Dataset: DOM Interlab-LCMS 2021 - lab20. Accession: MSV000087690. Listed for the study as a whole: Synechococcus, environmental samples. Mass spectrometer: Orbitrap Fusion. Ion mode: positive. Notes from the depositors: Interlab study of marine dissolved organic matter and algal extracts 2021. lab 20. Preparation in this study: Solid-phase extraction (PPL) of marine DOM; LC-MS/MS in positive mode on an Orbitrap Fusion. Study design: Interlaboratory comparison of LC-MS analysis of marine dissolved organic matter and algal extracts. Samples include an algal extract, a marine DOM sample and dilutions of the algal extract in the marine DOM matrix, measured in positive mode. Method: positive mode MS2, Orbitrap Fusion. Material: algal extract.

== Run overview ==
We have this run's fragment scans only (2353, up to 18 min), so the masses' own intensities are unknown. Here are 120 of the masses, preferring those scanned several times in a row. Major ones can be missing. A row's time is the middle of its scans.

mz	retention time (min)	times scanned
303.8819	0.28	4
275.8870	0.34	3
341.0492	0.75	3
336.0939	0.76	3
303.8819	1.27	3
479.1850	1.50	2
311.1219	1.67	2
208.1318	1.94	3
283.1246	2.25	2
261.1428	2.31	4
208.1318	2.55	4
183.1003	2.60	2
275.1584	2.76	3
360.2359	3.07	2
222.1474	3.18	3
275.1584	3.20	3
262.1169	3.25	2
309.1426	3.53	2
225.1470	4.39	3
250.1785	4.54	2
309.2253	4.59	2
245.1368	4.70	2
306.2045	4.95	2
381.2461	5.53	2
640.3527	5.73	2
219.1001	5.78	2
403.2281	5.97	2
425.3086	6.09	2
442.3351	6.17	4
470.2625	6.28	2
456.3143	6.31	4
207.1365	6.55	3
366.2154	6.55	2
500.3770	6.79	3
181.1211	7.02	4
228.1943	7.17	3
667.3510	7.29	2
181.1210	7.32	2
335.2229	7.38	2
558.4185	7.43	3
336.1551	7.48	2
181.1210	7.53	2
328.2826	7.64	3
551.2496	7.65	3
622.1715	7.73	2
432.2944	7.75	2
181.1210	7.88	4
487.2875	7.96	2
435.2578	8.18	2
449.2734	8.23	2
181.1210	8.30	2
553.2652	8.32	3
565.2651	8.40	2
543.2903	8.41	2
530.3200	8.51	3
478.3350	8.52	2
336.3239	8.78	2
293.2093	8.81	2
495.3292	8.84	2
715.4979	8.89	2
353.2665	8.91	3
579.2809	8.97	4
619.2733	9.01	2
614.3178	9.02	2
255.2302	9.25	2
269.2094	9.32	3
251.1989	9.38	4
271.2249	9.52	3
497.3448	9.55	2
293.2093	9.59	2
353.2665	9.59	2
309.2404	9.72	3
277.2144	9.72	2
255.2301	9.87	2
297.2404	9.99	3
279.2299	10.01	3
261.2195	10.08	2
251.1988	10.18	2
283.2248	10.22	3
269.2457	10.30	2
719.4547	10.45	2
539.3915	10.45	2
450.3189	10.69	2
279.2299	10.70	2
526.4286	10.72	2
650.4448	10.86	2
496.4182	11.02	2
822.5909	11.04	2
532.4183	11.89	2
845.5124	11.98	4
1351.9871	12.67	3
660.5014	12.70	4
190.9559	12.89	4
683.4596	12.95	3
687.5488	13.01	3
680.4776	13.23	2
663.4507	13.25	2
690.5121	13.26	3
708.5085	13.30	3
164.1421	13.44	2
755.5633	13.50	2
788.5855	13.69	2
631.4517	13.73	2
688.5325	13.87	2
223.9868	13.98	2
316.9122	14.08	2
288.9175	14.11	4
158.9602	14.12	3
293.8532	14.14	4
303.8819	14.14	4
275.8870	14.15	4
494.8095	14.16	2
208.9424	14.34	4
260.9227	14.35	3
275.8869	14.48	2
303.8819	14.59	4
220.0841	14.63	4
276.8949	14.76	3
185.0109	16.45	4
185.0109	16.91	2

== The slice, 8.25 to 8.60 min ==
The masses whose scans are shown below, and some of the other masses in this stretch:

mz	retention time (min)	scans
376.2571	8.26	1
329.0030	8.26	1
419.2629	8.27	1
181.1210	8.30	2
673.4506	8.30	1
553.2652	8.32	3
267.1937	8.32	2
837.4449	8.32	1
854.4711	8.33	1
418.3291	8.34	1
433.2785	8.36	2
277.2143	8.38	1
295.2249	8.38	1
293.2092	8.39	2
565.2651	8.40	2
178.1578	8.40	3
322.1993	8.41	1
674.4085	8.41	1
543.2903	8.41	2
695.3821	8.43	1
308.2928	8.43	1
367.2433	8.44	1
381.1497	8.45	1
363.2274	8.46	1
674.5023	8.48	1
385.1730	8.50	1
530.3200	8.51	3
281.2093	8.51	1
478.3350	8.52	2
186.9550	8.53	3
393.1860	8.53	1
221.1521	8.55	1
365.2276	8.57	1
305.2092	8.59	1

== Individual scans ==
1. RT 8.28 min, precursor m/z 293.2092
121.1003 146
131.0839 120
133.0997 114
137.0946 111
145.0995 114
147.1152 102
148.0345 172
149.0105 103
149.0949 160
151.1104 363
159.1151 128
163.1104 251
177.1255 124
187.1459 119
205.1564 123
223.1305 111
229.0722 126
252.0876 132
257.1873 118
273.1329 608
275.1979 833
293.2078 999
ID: Ion formula C18H29O3+; adduct and structure open.
Annotated peaks: 121.1003 = C9H13+ | 131.0839 = C10H11+ | 133.0997 = C10H13+ | 137.0946 = C9H13O+ | 145.0995 = C11H13+ | 147.1152 = C11H15+ | 149.0949 = C10H13O+ | 151.1104 = C10H15O+ | 159.1151 = C12H15+ | 163.1104 = C11H15O+ | 177.1255 = C12H17O+ | 187.1459 = C14H19+ | 205.1564 = C14H21O+ | 223.1305 = C13H19O3+ | 257.1873 = C18H25O+ | 275.1979 = C18H27O2+ | 293.2078 = precursor

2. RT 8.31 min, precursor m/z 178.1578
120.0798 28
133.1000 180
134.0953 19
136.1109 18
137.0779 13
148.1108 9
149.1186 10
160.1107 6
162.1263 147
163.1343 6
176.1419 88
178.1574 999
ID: C12H20N+; most likely C12H19N as [M+H]+. No structure assigned. Likely class: Benzene and substituted derivatives.
Structure candidates for C12H19N [M+H]+, most likely first: 0.31 2,6-Diisopropylaniline, CC(C)c1cccc(C(C)C)c1N | 0.69 none of these
Annotated peaks: 120.0798 = C8H10N+ | 133.1000 = C10H13+ | 134.0953 = C9H12N+ | 136.1109 = C9H14N+ | 148.1108 = C10H14N+ | 162.1263 = C11H16N+ | 178.1574 = precursor

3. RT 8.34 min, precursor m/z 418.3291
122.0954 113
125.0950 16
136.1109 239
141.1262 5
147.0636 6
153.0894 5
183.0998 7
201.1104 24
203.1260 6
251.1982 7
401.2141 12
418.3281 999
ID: Tentative formulas, best first: C26H44NO3+, score 0.86. Top candidate: [M+H]+ of C26H43NO3. Assuming C26H44NO3+: fragment formulas: 136.1109 C9H14N+, 125.0950 C8H13O+, 122.0954 C8H12N+. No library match.

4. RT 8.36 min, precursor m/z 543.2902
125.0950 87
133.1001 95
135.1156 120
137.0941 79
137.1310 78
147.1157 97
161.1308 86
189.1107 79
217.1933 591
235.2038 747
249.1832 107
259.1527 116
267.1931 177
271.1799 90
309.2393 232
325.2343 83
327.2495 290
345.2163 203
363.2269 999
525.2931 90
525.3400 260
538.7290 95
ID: Neutral losses: C6H12O6 to 363.2269. Low-mass fragments fit 161.1308 C12H17+, 147.1157 C11H15+, 137.1310 C10H17+, 135.1156 C10H15+, 133.1001 C10H13+, 125.0950 C8H13O+. Tentative formulas, best first: C24H48O11P+, score 0.21. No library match.

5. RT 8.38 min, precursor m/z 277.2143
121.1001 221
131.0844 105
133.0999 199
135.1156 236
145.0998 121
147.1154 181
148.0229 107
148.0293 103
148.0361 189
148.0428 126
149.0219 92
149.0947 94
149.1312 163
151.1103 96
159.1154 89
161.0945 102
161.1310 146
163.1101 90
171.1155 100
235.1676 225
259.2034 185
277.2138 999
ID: Ion formula C18H29O2+; adduct and structure open.
Annotated peaks: 121.1001 = C9H13+ | 131.0844 = C10H11+ | 133.0999 = C10H13+ | 135.1156 = C10H15+ | 145.0998 = C11H13+ | 147.1154 = C11H15+ | 149.0947 = C10H13O+ | 149.1312 = C11H17+ | 151.1103 = C10H15O+ | 159.1154 = C12H15+ | 161.0945 = C11H13O+ | 161.1310 = C12H17+ | 163.1101 = C11H15O+ | 235.1676 = C15H23O2+ | 259.2034 = C18H27O+ | 277.2138 = precursor

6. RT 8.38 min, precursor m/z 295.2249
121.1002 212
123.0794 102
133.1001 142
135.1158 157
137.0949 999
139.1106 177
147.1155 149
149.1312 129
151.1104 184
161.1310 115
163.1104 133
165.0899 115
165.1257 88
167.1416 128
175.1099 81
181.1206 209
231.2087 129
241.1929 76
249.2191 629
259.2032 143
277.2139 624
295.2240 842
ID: Ion formula C18H31O3+; adduct and structure open.
Annotated peaks: 121.1002 = C9H13+ | 123.0794 = C8H11O+ | 133.1001 = C10H13+ | 135.1158 = C10H15+ | 137.0949 = C9H13O+ | 139.1106 = C9H15O+ | 147.1155 = C11H15+ | 149.1312 = C11H17+ | 151.1104 = C10H15O+ | 161.1310 = C12H17+ | 163.1104 = C11H15O+ | 165.0899 = C10H13O2+ | 165.1257 = C11H17O+ | 167.1416 = C11H19O+ | 181.1206 = C11H17O2+ | 231.2087 = C17H27+ | 241.1929 = C18H25+ | 249.2191 = C17H29O+ | 259.2032 = C18H27O+ | 277.2139 = C18H29O2+ | 295.2240 = precursor

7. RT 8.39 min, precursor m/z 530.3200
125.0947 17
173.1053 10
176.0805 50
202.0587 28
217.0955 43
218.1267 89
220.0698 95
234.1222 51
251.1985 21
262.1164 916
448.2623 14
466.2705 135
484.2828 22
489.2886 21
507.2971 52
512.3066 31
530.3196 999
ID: Tentative formulas, best first: C29H44N3O6+, score 0.08. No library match.

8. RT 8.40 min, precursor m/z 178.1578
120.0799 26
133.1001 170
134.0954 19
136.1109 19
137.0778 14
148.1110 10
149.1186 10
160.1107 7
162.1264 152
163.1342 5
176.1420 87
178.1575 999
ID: C12H20N+; most likely C12H19N as [M+H]+. No structure assigned. Likely class: Benzene and substituted derivatives.
Structure candidates for C12H19N [M+H]+, most likely first: 0.31 2,6-Diisopropylaniline, CC(C)c1cccc(C(C)C)c1N | 0.69 none of these
Annotated peaks: 120.0799 = C8H10N+ | 133.1001 = C10H13+ | 134.0954 = C9H12N+ | 136.1109 = C9H14N+ | 148.1110 = C10H14N+ | 162.1264 = C11H16N+ | 178.1575 = precursor

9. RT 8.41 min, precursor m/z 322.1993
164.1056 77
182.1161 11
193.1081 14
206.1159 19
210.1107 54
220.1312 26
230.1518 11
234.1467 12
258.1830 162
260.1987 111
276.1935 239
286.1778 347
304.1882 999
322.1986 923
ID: Ion formula C18H28NO4+; adduct and structure open.
Annotated peaks: 164.1056 = C10H14NO+ | 210.1107 = C11H16NO3+ | 258.1830 = C17H24NO+ | 260.1987 = C17H26NO+ | 276.1935 = C17H26NO2+ | 286.1778 = C18H24NO2+ | 304.1882 = C18H26NO3+ | 322.1986 = precursor

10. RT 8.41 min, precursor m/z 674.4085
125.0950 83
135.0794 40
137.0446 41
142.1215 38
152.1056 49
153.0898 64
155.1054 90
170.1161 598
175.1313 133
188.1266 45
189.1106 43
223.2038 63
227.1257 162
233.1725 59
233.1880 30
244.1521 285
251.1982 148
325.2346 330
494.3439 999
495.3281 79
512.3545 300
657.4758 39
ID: Ion formula probably C34H60NO12+.
Annotated peaks: 125.0950 = C8H13O+ | 135.0794 = C9H11O+ | 152.1056 = C9H14NO+ | 153.0898 = C9H13O2+ | 155.1054 = C9H15O2+ | 170.1161 = C9H16NO2+ | 175.1313 = C9H19O3+ | 188.1266 = C9H18NO3+ | 189.1106 = C9H17O4+ | 223.2038 = C15H27O+ | 227.1257 = C12H19O4+ | 233.1725 = C12H25O4+ | 244.1521 = C12H22NO4+ | 251.1982 = C16H27O2+ | 325.2346 = C19H33O4+ | 494.3439 = C28H48NO6+ | 495.3281 = C28H47O7+ | 512.3545 = C28H50NO7+

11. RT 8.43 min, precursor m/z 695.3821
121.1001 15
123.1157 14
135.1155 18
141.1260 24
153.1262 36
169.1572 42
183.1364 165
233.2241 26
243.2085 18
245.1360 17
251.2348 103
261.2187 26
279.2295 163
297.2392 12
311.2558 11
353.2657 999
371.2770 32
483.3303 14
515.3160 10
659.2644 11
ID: Tentative formulas, best first: C33H59O15+, score 0.25. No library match.

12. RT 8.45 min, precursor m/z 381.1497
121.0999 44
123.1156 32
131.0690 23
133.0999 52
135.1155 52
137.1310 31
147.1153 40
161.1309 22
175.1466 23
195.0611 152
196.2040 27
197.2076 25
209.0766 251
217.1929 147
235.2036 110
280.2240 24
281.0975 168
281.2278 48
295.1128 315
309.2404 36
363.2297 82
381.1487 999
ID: Low-mass fragments fit 161.1309 C12H17+, 147.1153 C11H15+, 137.1310 C10H17+, 135.1155 C10H15+, 133.0999 C10H13+, 131.0690 C6H11O3+, 123.1156 C9H15+, 121.0999 C9H13+. Tentative formulas, best first: C17H26NaO8+, score 0.18. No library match.

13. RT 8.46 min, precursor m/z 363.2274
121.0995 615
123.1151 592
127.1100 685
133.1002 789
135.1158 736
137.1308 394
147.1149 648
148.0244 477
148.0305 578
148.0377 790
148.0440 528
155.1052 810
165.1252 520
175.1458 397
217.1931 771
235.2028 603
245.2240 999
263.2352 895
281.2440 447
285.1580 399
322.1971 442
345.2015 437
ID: Low-mass fragments fit 155.1052 C9H15O2+, 135.1158 C10H15+, 133.1002 C10H13+. No formula scored well. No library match.

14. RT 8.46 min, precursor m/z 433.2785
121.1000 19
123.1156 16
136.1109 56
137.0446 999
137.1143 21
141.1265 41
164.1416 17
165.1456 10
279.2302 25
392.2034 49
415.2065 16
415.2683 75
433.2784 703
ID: Ion formula probably C23H37N4O4+.
Annotated peaks: 136.1109 = C9H14N+ | 137.0446 = C5H5N4O+ | 141.1265 = C9H17O+ | 433.2784 = precursor

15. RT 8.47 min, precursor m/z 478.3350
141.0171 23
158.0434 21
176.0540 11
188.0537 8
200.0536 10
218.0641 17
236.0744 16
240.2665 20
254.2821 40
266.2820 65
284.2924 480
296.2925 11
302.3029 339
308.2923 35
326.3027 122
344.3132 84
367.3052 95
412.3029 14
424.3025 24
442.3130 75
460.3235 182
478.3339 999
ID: C24H48NO8+; most likely C24H47NO8 as [M+H]+. No structure assigned.
Annotated peaks: 141.0171 = C6H5O4+ | 158.0434 = C6H8NO4+ | 240.2665 = C16H34N+ | 254.2821 = C17H36N+ | 266.2820 = C18H36N+ | 284.2924 = C18H38NO+ | 302.3029 = C18H40NO2+ | 308.2923 = C20H38NO+ | 326.3027 = C20H40NO2+ | 344.3132 = C20H42NO3+ | 424.3025 = C24H42NO5+ | 442.3130 = C24H44NO6+ | 460.3235 = C24H46NO7+ | 478.3339 = precursor

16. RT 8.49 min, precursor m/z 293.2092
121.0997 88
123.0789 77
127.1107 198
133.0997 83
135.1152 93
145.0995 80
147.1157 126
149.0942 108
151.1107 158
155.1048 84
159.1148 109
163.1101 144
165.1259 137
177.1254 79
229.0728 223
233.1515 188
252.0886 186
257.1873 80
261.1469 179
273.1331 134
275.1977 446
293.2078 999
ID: Ion formula C18H29O3+; adduct and structure open.
Annotated peaks: 121.0997 = C9H13+ | 123.0789 = C8H11O+ | 127.1107 = C8H15O+ | 133.0997 = C10H13+ | 135.1152 = C10H15+ | 145.0995 = C11H13+ | 147.1157 = C11H15+ | 149.0942 = C10H13O+ | 151.1107 = C10H15O+ | 155.1048 = C9H15O2+ | 159.1148 = C12H15+ | 163.1101 = C11H15O+ | 165.1259 = C11H17O+ | 177.1254 = C12H17O+ | 233.1515 = C15H21O2+ | 257.1873 = C18H25O+ | 275.1977 = C18H27O2+ | 293.2078 = precursor

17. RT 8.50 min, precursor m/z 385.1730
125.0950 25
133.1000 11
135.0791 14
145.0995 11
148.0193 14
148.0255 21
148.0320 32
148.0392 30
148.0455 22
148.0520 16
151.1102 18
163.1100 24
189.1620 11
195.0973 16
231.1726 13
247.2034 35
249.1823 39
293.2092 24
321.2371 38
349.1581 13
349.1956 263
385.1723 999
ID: Neutral losses: HCl to 349.1956. Low-mass fragments fit 163.1100 C11H15O+, 151.1102 C10H15O+, 135.0791 C9H11O+, 125.0950 C8H13O+. No formula scored well. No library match.

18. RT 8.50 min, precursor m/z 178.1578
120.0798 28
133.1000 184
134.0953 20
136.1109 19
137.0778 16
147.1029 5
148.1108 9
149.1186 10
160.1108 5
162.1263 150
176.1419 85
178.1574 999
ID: C12H20N+; most likely C12H19N as [M+H]+. No structure assigned. Likely class: Benzene and substituted derivatives.
Structure candidates for C12H19N [M+H]+, most likely first: 0.31 2,6-Diisopropylaniline, CC(C)c1cccc(C(C)C)c1N | 0.69 none of these
Annotated peaks: 120.0798 = C8H10N+ | 133.1000 = C10H13+ | 134.0953 = C9H12N+ | 136.1109 = C9H14N+ | 148.1108 = C10H14N+ | 162.1263 = C11H16N+ | 178.1574 = precursor

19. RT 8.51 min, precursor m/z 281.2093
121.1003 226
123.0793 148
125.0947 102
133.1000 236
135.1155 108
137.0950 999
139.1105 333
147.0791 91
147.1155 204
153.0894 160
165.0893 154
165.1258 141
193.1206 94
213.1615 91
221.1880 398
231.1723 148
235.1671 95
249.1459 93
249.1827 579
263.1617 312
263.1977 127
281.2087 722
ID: Ion formula C17H29O3+; adduct and structure open.
Annotated peaks: 121.1003 = C9H13+ | 123.0793 = C8H11O+ | 125.0947 = C8H13O+ | 133.1000 = C10H13+ | 135.1155 = C10H15+ | 137.0950 = C9H13O+ | 139.1105 = C9H15O+ | 147.0791 = C10H11O+ | 147.1155 = C11H15+ | 153.0894 = C9H13O2+ | 165.0893 = C10H13O2+ | 165.1258 = C11H17O+ | 193.1206 = C12H17O2+ | 213.1615 = C16H21+ | 221.1880 = C15H25O+ | 231.1723 = C16H23O+ | 235.1671 = C15H23O2+ | 249.1827 = C16H25O2+ | 263.1977 = C17H27O2+ | 281.2087 = precursor

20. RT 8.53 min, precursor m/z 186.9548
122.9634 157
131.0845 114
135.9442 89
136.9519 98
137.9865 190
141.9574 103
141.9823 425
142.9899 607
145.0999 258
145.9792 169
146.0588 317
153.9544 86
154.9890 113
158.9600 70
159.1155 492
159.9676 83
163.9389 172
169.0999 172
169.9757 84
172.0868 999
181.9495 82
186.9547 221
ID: Likely inorganic or metal-containing ion. This scan alone may not settle the call.

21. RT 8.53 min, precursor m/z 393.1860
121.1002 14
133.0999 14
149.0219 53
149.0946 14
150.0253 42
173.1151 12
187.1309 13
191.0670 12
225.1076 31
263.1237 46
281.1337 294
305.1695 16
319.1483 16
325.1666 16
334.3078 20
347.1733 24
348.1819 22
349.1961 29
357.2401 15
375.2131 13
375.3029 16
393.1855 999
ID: Tentative formulas, best first: C19H30NaO7+, score 0.12. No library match.

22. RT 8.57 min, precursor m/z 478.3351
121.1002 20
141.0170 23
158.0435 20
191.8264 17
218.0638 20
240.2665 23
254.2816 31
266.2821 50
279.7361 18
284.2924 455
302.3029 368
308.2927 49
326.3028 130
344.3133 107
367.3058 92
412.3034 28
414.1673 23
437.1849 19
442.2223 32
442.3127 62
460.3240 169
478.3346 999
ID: C24H48NO8+; most likely C24H47NO8 as [M+H]+. No structure assigned.
Annotated peaks: 121.1002 = C9H13+ | 141.0170 = C6H5O4+ | 158.0435 = C6H8NO4+ | 218.0638 = C8H12NO6+ | 240.2665 = C16H34N+ | 254.2816 = C17H36N+ | 266.2821 = C18H36N+ | 284.2924 = C18H38NO+ | 302.3029 = C18H40NO2+ | 308.2927 = C20H38NO+ | 326.3028 = C20H40NO2+ | 344.3133 = C20H42NO3+ | 412.3034 = C23H42NO5+ | 442.3127 = C24H44NO6+ | 460.3240 = C24H46NO7+ | 478.3346 = precursor

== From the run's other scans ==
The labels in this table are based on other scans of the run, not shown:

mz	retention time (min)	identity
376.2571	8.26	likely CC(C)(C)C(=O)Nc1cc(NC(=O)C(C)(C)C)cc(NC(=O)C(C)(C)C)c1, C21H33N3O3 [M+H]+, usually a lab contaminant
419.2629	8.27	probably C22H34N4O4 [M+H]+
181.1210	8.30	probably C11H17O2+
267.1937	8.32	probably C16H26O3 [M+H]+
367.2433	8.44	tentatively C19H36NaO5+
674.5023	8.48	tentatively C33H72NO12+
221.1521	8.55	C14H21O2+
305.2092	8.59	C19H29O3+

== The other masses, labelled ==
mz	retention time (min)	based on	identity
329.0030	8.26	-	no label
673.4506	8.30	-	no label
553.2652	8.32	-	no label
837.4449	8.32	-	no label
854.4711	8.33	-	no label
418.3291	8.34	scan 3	no label
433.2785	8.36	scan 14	tentatively C23H37N4O4+
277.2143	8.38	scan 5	C18H29O2+
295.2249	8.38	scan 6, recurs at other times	C18H31O3+ (perhaps background, or a peak's tail)
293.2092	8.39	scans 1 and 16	C18H29O3+
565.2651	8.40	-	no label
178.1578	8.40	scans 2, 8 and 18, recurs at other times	probably C12H19N [M+H]+ (perhaps background, or a peak's tail)
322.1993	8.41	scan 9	C18H28NO4+
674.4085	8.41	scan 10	tentatively C34H60NO12+
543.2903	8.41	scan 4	no label
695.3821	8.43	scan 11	no label
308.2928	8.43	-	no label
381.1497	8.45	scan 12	no label
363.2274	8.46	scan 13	no label
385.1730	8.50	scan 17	no label
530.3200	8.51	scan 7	no label
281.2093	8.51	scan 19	C17H29O3+
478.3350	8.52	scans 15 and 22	probably C24H47NO8 [M+H]+
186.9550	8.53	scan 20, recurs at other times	probably an inorganic or metal-containing ion (perhaps background, or a peak's tail)
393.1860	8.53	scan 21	no label
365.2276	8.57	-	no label